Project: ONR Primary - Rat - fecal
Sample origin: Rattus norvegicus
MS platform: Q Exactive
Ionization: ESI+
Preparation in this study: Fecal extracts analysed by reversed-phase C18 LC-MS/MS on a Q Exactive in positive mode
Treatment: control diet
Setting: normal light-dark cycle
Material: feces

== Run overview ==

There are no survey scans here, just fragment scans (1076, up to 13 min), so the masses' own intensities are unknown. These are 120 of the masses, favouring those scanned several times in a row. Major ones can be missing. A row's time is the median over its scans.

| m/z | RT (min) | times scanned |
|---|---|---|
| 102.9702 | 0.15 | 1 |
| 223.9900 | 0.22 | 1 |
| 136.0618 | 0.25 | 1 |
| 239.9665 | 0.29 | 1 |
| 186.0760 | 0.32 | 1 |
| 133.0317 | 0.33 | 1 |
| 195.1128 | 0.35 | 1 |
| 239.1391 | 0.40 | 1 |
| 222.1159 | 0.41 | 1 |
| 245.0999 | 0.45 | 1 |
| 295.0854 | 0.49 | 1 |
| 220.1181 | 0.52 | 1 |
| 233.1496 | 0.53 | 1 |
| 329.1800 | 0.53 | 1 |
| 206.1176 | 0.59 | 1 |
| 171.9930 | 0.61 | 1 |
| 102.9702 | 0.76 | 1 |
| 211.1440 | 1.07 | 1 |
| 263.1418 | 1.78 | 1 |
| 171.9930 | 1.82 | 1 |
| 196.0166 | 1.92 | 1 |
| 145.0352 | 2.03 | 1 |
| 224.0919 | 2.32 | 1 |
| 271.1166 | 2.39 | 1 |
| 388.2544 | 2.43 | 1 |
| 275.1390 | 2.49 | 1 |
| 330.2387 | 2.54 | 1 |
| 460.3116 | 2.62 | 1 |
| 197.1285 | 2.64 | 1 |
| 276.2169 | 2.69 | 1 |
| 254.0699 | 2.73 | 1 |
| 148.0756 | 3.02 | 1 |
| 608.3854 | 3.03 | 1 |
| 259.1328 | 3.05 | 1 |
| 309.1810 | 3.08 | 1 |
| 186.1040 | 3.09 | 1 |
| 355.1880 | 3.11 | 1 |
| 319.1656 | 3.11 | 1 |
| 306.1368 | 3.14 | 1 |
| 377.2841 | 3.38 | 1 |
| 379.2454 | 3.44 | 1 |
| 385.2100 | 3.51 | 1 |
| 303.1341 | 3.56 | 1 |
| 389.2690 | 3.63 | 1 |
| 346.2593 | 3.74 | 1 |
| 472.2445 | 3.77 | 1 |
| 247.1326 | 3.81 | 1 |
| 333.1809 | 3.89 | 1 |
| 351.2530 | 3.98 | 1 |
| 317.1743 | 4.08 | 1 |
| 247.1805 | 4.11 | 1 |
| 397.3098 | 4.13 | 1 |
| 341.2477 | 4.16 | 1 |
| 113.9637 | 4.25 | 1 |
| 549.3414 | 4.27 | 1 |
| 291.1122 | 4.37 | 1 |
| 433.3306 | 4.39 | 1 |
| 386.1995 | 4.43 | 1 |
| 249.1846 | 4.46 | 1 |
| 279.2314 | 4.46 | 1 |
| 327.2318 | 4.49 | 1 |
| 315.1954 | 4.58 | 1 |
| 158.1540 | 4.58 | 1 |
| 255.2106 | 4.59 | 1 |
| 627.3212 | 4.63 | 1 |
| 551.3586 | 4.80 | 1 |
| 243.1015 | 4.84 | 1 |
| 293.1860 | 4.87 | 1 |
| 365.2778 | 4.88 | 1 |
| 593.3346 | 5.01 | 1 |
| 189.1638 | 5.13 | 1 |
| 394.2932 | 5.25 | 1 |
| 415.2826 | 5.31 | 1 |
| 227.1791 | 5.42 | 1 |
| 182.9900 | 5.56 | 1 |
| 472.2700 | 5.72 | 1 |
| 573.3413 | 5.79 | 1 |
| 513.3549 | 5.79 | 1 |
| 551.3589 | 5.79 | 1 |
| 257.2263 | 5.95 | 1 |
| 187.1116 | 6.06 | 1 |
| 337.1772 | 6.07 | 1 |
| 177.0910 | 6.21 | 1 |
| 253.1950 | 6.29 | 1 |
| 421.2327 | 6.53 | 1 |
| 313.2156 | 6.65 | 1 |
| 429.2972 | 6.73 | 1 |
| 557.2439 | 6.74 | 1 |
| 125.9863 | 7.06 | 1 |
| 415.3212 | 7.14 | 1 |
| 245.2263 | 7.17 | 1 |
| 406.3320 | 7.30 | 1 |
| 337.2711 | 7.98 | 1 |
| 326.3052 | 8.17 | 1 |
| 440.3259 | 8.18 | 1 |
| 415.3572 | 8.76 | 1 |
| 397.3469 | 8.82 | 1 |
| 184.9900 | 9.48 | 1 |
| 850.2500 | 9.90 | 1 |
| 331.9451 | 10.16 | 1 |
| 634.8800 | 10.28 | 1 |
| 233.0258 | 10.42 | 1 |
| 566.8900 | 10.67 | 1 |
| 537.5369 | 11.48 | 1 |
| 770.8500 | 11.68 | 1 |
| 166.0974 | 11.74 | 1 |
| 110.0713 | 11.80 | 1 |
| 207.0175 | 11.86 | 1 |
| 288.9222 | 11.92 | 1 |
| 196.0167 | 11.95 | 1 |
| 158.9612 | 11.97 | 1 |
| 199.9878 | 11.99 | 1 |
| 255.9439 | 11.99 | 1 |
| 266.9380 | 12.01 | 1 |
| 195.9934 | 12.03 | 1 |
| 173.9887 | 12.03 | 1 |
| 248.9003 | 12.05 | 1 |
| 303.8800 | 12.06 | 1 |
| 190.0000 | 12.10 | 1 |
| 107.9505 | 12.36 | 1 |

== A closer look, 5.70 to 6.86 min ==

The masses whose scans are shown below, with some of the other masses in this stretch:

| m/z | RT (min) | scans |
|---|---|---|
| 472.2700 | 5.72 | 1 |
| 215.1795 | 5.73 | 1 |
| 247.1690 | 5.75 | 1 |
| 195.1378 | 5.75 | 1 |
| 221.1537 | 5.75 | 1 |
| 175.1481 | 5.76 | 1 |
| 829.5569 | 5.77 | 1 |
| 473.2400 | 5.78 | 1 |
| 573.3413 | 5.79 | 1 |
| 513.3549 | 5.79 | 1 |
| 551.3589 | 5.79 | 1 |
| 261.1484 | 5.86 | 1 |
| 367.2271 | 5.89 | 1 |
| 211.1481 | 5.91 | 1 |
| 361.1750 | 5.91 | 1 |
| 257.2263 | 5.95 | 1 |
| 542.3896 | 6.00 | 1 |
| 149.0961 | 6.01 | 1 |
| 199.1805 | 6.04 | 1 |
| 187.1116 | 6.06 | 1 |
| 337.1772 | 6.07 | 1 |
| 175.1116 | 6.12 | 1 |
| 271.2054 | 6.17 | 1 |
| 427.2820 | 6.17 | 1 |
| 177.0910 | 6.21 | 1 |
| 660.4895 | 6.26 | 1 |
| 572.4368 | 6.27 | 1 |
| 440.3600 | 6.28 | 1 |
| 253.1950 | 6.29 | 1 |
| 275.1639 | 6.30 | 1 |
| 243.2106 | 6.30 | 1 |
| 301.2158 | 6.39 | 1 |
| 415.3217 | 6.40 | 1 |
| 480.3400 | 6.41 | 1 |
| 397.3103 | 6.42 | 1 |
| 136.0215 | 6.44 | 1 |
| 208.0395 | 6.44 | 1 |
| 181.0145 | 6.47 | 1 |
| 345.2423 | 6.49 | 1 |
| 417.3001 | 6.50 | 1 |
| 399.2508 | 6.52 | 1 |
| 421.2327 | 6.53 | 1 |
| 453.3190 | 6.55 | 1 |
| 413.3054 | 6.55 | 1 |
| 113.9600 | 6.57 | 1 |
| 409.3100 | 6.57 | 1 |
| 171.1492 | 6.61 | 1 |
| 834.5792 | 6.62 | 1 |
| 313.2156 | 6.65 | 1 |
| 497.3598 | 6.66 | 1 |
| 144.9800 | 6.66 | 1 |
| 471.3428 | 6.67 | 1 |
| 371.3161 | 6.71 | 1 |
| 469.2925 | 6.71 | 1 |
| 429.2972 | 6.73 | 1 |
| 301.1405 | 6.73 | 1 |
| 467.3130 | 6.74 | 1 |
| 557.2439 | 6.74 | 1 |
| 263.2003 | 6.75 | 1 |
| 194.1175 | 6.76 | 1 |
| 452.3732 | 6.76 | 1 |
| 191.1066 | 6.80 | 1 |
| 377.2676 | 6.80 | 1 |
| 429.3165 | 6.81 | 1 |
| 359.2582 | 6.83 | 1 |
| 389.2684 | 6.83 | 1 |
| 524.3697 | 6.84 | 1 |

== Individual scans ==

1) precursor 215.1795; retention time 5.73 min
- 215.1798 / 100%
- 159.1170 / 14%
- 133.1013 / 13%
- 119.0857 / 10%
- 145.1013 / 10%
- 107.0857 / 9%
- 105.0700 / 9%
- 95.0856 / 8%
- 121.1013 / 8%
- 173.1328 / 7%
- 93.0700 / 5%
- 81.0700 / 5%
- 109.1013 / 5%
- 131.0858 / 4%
Ion formula C16H23+; adduct and structure open.
Annotated peaks: 81.0700: C6H9+; 93.0700: C7H9+; 95.0856: C7H11+; 105.0700: C8H9+; 107.0857: C8H11+; 109.1013: C8H13+; 119.0857: C9H11+ (C7H12 lost); 121.1013: C9H13+ (C7H10 lost); 131.0858: C10H11+ (C6H12 lost); 133.1013: C10H13+ (C6H10 lost); 145.1013: C11H13+ (C5H10 lost); 159.1170: C12H15+ (C4H8 lost); 173.1328: C13H17+ (C3H6 lost); 215.1798: C16H23+ (precursor)

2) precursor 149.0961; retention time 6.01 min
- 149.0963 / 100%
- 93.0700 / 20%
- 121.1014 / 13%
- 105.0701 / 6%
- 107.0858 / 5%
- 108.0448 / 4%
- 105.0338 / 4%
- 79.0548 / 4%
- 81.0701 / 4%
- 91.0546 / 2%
Ion formula C10H13O+; adduct and structure open.
Annotated peaks: 79.0548: C6H7+ (C4H6O lost); 81.0701: C6H9+ (C4H4O lost); 91.0546: C7H7+ (C3H6O lost); 93.0700: C7H9+ (C3H4O lost); 105.0338: C7H5O+ (C3H8 lost); 105.0701: C8H9+ (C2H4O lost); 107.0858: C8H11+ (C2H2O lost); 121.1014: C9H13+ (CO lost); 149.0963: C10H13O+ (precursor)

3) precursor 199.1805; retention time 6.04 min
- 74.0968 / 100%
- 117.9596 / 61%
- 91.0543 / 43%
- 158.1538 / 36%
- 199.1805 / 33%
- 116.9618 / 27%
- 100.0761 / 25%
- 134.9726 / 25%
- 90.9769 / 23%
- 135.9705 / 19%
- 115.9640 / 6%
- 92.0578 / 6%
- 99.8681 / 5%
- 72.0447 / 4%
Ion formula C11H23N2O+; adduct and structure open. Class: Organic carbonic acids and derivatives.
Annotated peaks: 72.0447: C3H6NO+; 74.0968: C4H12N+; 91.0543: C7H7+; 100.0761: C5H10NO+ (C6H13N lost); 158.1538: C9H20NO+ (C2H3N lost); 199.1805: C11H23N2O+ (precursor)

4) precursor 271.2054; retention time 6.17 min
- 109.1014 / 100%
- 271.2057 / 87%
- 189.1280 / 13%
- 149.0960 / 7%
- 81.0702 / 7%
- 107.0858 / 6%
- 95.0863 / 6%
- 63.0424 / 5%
Ion formula C19H27O+; adduct and structure open.
Annotated peaks: 81.0702: C6H9+; 95.0863: C7H11+; 107.0858: C8H11+; 109.1014: C8H13+; 149.0960: C10H13O+; 189.1280: C13H17O+ (C6H10 lost); 271.2057: C19H27O+ (precursor)

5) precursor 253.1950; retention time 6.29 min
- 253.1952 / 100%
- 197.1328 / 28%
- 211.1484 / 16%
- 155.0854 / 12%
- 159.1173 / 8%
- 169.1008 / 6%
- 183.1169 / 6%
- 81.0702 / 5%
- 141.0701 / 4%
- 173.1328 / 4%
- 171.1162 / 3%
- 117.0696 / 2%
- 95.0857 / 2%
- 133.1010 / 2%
Ion formula C19H25+; adduct and structure open. Possibly formed in the source.
Annotated peaks: 81.0702: C6H9+; 95.0857: C7H11+; 117.0696: C9H9+; 133.1010: C10H13+; 141.0701: C11H9+; 155.0854: C12H11+ (C7H14 lost); 159.1173: C12H15+ (C7H10 lost); 169.1008: C13H13+ (C6H12 lost); 171.1162: C13H15+ (C6H10 lost); 173.1328: C13H17+ (C6H8 lost); 183.1169: C14H15+ (C5H10 lost); 197.1328: C15H17+ (C4H8 lost); 211.1484: C16H19+ (C3H6 lost); 253.1952: C19H25+ (precursor)

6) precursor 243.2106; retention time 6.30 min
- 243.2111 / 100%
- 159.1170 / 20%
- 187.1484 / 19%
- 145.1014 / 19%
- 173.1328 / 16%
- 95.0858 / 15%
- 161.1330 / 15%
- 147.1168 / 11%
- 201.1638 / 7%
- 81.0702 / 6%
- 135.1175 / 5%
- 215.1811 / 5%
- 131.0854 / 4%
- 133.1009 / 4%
Ion formula C18H27+; adduct and structure open.
Candidates for C18H28O [M+H-H2O]+, with the chance of each: 0.04 CCC=CCC=CCC=CC=CC(O)CC=CCC (in silico); 0.03 CCC=CCC=CC=CC(O)CC=CCC=CCC (in silico); 0.03 CCC=CCC=CCC=CCC=CC=CC(O)CC (in silico); 0.90 other
Annotated peaks: 81.0702: C6H9+; 95.0858: C7H11+; 131.0854: C10H11+; 133.1009: C10H13+; 135.1175: C10H15+; 145.1014: C11H13+ (C7H14 lost); 147.1168: C11H15+ (C7H12 lost); 159.1170: C12H15+ (C6H12 lost); 161.1330: C12H17+ (C6H10 lost); 173.1328: C13H17+ (C5H10 lost); 187.1484: C14H19+ (C4H8 lost); 201.1638: C15H21+ (C3H6 lost); 243.2111: C18H27+ (precursor)

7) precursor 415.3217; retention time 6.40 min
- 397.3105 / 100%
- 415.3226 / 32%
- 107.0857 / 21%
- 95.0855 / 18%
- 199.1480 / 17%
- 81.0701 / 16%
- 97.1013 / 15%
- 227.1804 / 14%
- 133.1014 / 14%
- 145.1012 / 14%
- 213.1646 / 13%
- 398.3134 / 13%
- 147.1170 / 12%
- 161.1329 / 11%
Ion formula C27H43O3+; adduct and structure open. Class: Steroids and steroid derivatives.
Annotated peaks: 81.0701: C6H9+; 95.0855: C7H11+; 97.1013: C7H13+; 107.0857: C8H11+; 133.1014: C10H13+; 145.1012: C11H13+; 147.1170: C11H15+; 161.1329: C12H17+; 199.1480: C15H19+; 213.1646: C16H21+; 227.1804: C17H23+; 397.3105: C27H41O2+ (H2O lost); 415.3226: C27H43O3+ (precursor)

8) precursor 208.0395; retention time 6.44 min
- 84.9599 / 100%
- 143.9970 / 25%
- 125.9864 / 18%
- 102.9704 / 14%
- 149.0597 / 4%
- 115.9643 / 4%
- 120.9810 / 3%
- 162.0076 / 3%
Likely calcium adduct ion: CaC7H10N3O2+.

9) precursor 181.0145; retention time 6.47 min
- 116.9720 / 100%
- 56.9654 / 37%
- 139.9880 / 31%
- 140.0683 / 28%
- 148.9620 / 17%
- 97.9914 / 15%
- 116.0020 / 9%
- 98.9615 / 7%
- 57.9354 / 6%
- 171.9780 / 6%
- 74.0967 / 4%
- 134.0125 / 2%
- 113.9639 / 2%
Reads as inorganic or metal-containing ion.

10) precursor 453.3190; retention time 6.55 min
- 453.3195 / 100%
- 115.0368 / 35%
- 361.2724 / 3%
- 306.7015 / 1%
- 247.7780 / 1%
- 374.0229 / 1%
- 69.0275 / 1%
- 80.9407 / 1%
Ion C24H46NaO6+, likely [M+Na]+ of C24H46O6; structure open.
Candidates for C24H46O6 [M+Na]+, with the chance of each: 0.47 Sorbitan stearate, CCCCCCCCCCCCCCCCCC(=O)OCC(O)C1OCC(O)C1O; 0.53 other
Annotated peaks: 115.0368: C3H8NaO3+; 361.2724: C21H38NaO3+ (C3H8O3 lost); 453.3195: C24H46NaO6+ (precursor)

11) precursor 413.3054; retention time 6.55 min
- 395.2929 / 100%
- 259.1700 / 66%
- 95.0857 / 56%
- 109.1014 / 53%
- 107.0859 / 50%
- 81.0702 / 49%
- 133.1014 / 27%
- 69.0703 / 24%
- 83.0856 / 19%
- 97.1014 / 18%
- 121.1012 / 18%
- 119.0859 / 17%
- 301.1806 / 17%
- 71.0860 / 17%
Small ions: 133.1014 C10H13+, 121.1012 C9H13+, 119.0859 C9H11+, 109.1014 C8H13+, 107.0859 C8H11+, 97.1014 C7H13+, 95.0857 C7H11+, 83.0856 C6H11+, 81.0702 C6H9+, 71.0860 C5H11+, 69.0703 C5H9+.

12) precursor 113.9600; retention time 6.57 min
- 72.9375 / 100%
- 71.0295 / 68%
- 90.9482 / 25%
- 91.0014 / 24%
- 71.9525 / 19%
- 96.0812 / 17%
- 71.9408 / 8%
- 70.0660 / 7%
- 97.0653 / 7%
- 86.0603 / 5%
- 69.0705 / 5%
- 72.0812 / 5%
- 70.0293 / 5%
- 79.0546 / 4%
Unknown.

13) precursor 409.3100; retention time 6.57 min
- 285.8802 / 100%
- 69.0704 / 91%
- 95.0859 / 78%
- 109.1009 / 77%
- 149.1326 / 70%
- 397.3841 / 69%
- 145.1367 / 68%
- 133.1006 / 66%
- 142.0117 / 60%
Tentative composition C28H41O2+.
Annotated peaks: 69.0704: C5H9+; 95.0859: C7H11+; 109.1009: C8H13+; 133.1006: C10H13+; 149.1326: C11H17+

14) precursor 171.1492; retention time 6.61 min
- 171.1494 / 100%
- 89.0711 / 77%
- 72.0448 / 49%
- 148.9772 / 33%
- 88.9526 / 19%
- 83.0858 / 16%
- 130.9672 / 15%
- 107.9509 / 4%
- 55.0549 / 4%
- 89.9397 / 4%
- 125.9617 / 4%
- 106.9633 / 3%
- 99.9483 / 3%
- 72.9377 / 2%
Ion formula C9H19N2O+; adduct and structure open.
Candidates for C9H18N2O [M+H]+, with the chance of each: 0.38 3-Cyclohexyl-1,1-dimethylurea, CN(C)C(=O)NC1CCCCC1; 0.62 other
Annotated peaks: 55.0549: C4H7+; 72.0448: C3H6NO+ (C6H13N lost); 83.0858: C6H11+ (C3H8N2O lost); 89.0711: C3H9N2O+ (C6H10 lost); 171.1494: C9H19N2O+ (precursor)

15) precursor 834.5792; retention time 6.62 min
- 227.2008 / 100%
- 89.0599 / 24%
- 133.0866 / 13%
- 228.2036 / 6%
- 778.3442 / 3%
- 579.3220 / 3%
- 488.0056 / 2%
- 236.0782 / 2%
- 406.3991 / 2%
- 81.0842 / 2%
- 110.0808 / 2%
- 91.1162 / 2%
[M+NH4]+ of C40H80O16; probably CCCCCCCCCCCC(=O)OCCOCCOCCOCCOCCOCCOCCOCCOCCOCCOCCOCCOCCOCCO or a near isomer. Class: Fatty Acyls.
Annotated peaks: 89.0599: C4H9O2+; 133.0866: C6H13O3+; 227.2008: C14H27O2+

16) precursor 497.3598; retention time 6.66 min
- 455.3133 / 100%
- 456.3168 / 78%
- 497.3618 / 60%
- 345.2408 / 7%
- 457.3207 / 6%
Tentative composition C30H50NaO4+. This scan alone may not settle the call.
Candidates for C30H50O4 [M+Na]+, with the chance of each: 0.26 Bryodulcosigenin, CC(CCC(O)C(C)(C)O)C1CCC2(C)C3CC=C4C(CCC(O)C4(C)C)C3(C)C(=O)CC12C; 0.74 other
Annotated peaks: 345.2408: C20H34NaO3+; 455.3133: C27H44NaO4+ (C3H6 lost); 497.3618: C30H50NaO4+ (precursor)

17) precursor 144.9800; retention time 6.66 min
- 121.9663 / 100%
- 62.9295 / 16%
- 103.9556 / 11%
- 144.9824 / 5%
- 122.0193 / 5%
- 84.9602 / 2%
Reads as inorganic or metal-containing ion.

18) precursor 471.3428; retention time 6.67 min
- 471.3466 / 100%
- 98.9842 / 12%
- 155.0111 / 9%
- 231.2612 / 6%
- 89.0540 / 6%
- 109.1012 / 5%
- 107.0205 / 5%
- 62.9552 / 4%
Tentative composition C28H48NaO4+. This scan alone may not settle the call.
Annotated peaks: 109.1012: C8H13+; 471.3466: C28H48NaO4+ (precursor)

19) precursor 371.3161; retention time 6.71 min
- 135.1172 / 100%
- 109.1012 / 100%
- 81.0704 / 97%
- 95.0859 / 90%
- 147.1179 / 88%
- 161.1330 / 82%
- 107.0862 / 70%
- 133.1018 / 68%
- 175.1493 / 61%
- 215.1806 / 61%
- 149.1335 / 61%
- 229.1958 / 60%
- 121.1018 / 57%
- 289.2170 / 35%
Ion C22H43O4+, likely [M+H]+ of C22H42O4; structure open.
Candidates for C22H42O4 [M+H]+, with the chance of each: 0.19 Docosanedioate, O=C(O)CCCCCCCCCCCCCCCCCCCCC(=O)O; 0.81 other
Annotated peaks: 81.0704: C6H9+; 95.0859: C7H11+; 107.0862: C8H11+; 109.1012: C8H13+; 121.1018: C9H13+; 133.1018: C10H13+; 135.1172: C10H15+; 147.1179: C11H15+; 149.1335: C11H17+; 161.1330: C12H17+; 175.1493: C13H19+

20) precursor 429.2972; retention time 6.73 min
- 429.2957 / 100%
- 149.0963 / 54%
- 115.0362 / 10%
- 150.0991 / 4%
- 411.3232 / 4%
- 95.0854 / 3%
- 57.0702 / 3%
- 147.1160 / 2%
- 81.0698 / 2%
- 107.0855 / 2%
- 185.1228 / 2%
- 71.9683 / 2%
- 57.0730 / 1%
Small ions: 149.0963 C10H13O+, 95.0854 C7H11+. Tentative formulas, best first: C25H42NaO4+ 0.35.

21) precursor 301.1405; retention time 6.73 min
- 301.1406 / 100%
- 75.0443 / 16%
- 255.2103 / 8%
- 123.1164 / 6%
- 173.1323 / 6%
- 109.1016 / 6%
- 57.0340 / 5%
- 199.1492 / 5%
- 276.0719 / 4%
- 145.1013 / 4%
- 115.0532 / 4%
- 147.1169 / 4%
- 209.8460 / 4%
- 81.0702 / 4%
Tentative composition C16H22NaO4+. This scan alone may not settle the call.
Annotated peaks: 57.0340: C3H5O+; 75.0443: C3H7O2+; 81.0702: C6H9+; 109.1016: C8H13+; 123.1164: C9H15+; 145.1013: C11H13+; 147.1169: C11H15+; 173.1323: C13H17+; 199.1492: C15H19+; 301.1406: C16H22NaO4+ (precursor)

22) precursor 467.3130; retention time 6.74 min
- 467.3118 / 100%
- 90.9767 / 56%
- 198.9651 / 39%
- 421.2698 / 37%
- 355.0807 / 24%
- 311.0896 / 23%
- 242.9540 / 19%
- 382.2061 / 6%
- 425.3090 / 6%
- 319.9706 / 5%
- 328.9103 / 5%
Tentative composition C28H44NaO4+. This scan alone may not settle the call.

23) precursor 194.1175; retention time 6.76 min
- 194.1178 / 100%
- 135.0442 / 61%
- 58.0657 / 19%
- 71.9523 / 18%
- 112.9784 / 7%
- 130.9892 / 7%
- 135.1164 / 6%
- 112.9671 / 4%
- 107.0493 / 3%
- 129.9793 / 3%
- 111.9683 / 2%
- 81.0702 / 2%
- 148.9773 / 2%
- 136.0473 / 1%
Ion C11H16NO2+, likely [M]+ of C11H16NO2; structure open.
Candidates for C11H16NO2 [M]+, with the chance of each: 0.48 (4-carboxyphenyl)methyl-trimethylazanium, C[N+](C)(C)Cc1ccc(C(=O)O)cc1; 0.03 (3-carboxyphenyl)methyl-trimethylazanium, C[N+](C)(C)Cc1cccc(C(=O)O)c1; 0.49 other
Annotated peaks: 58.0657: C3H8N+; 107.0493: C7H7O+ (C4H9NO lost); 135.0442: C8H7O2+ (C3H9N lost); 135.1164: C10H15+ (CHNO2 lost); 194.1178: C11H16NO2+ (precursor)

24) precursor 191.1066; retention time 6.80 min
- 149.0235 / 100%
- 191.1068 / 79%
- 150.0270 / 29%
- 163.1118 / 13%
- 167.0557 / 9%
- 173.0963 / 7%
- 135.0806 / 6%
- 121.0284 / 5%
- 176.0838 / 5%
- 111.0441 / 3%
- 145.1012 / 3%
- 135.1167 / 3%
Ion formula C12H15O2+; adduct and structure open. This scan alone may not settle the call. Much of the strong signal is not assigned to this ion.

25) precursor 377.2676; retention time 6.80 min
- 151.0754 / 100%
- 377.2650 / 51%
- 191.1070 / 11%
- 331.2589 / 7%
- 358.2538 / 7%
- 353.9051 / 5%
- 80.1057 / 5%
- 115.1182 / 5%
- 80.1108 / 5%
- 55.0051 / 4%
Tentative formulas, best first: C23H37O4+ 0.36.

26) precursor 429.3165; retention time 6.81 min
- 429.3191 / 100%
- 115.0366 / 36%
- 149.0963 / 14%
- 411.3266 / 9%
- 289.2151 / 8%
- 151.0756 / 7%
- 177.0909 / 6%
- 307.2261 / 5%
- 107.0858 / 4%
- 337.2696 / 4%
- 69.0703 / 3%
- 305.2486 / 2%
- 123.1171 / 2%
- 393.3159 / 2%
Tentative composition C22H46NaO6+. This scan alone may not settle the call.
Annotated peaks: 69.0703: C5H9+; 107.0858: C8H11+; 115.0366: C3H8NaO3+; 123.1171: C9H15+; 149.0963: C10H13O+; 151.0756: C9H11O2+; 305.2486: C20H33O2+; 429.3191: C22H46NaO6+ (precursor)

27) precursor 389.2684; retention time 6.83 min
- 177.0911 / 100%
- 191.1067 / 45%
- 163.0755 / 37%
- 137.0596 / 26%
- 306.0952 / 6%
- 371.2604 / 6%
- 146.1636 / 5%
Ion formula C24H37O4+; adduct and structure open.
Annotated peaks: 137.0596: C8H9O2+; 163.0755: C10H11O2+; 177.0911: C11H13O2+; 191.1067: C12H15O2+

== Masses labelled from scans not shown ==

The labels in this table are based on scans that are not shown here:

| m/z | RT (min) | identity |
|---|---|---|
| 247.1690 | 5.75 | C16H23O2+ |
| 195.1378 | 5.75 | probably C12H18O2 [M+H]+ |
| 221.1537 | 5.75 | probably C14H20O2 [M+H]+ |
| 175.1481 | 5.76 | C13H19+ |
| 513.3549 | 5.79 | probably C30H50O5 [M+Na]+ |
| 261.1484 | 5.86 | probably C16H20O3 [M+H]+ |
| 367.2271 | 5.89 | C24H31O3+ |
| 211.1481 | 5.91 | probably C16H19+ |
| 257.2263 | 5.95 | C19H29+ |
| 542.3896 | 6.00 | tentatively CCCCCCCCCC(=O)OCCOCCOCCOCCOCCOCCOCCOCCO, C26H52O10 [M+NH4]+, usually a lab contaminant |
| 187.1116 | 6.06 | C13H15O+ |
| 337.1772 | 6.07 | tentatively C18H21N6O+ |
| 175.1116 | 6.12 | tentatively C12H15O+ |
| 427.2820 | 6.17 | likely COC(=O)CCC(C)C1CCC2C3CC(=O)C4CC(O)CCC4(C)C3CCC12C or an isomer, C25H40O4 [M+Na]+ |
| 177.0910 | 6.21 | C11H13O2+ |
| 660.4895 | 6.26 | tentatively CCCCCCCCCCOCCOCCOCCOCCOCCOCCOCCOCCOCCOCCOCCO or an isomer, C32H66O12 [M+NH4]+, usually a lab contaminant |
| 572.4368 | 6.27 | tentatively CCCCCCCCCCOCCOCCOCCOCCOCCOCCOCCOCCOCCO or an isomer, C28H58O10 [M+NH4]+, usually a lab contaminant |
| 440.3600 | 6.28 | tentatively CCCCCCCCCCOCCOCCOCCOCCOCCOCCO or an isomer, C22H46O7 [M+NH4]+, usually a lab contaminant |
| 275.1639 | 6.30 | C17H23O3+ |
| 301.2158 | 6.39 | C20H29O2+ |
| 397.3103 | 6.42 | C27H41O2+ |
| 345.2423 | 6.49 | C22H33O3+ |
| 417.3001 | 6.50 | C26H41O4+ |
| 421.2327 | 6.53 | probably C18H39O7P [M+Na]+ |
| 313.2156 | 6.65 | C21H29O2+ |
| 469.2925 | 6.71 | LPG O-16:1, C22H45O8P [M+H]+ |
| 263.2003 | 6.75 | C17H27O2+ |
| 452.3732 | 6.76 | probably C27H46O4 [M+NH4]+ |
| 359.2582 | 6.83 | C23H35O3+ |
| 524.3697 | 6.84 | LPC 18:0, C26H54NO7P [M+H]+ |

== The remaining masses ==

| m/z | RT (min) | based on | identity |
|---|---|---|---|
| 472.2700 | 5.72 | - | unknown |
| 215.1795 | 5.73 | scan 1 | C16H23+ |
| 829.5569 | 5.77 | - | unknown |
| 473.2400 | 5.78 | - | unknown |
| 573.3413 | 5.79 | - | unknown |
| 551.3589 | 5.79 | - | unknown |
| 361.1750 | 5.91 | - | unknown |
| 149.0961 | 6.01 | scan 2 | C10H13O+ |
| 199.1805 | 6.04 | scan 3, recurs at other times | C11H23N2O+ (perhaps background, or a peak's tail) |
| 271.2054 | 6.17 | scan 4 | C19H27O+ |
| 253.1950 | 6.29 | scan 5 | C19H25+ |
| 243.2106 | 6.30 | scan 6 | C18H27+ |
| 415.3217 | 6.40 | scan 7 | C27H43O3+ |
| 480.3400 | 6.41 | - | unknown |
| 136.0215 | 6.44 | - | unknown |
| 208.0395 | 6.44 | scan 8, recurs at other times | probably a calcium adduct ion (perhaps background, or a peak's tail) |
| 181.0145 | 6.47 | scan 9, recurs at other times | probably an inorganic or metal-containing ion (perhaps background, or a peak's tail) |
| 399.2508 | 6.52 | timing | probably [M+H]+ of the molecule that gives 421.2327 (C18H39O7P) |
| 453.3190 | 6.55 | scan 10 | probably C24H46O6 [M+Na]+ |
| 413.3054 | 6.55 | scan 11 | unknown |
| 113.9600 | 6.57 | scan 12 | unknown |
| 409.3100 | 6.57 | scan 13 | tentatively C28H41O2+ |
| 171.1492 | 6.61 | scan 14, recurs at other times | C9H19N2O+ (perhaps background, or a peak's tail) |
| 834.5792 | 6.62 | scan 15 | likely CCCCCCCCCCCC(=O)OCCOCCOCCOCCOCCOCCOCCOCCOCCOCCOCCOCCOCCOCCO or an isomer, C40H80O16 [M+NH4]+, usually a lab contaminant |
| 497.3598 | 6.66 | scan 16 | tentatively C30H50NaO4+ |
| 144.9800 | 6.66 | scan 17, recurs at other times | probably an inorganic or metal-containing ion (perhaps background, or a peak's tail) |
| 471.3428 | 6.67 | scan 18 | tentatively C28H48NaO4+ |
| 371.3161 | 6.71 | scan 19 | probably C22H42O4 [M+H]+ |
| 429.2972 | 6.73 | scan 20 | unknown |
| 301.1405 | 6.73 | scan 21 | tentatively C16H22NaO4+ |
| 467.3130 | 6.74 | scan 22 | tentatively C28H44NaO4+ |
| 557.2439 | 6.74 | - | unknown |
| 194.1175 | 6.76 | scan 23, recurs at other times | probably C11H16NO2 [M]+ (perhaps background, or a peak's tail) |
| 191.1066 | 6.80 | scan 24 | probably C12H15O2+ (the spectrum may be mixed) |
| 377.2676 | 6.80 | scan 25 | unknown |
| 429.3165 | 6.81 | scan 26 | tentatively C22H46NaO6+ |
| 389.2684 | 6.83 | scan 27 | C24H37O4+ |

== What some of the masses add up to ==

- At 6.53 min, 2 masses probably come from one molecule, C18H39O7P: 421.2327 [M+Na]+ and 399.2508 [M+H]+.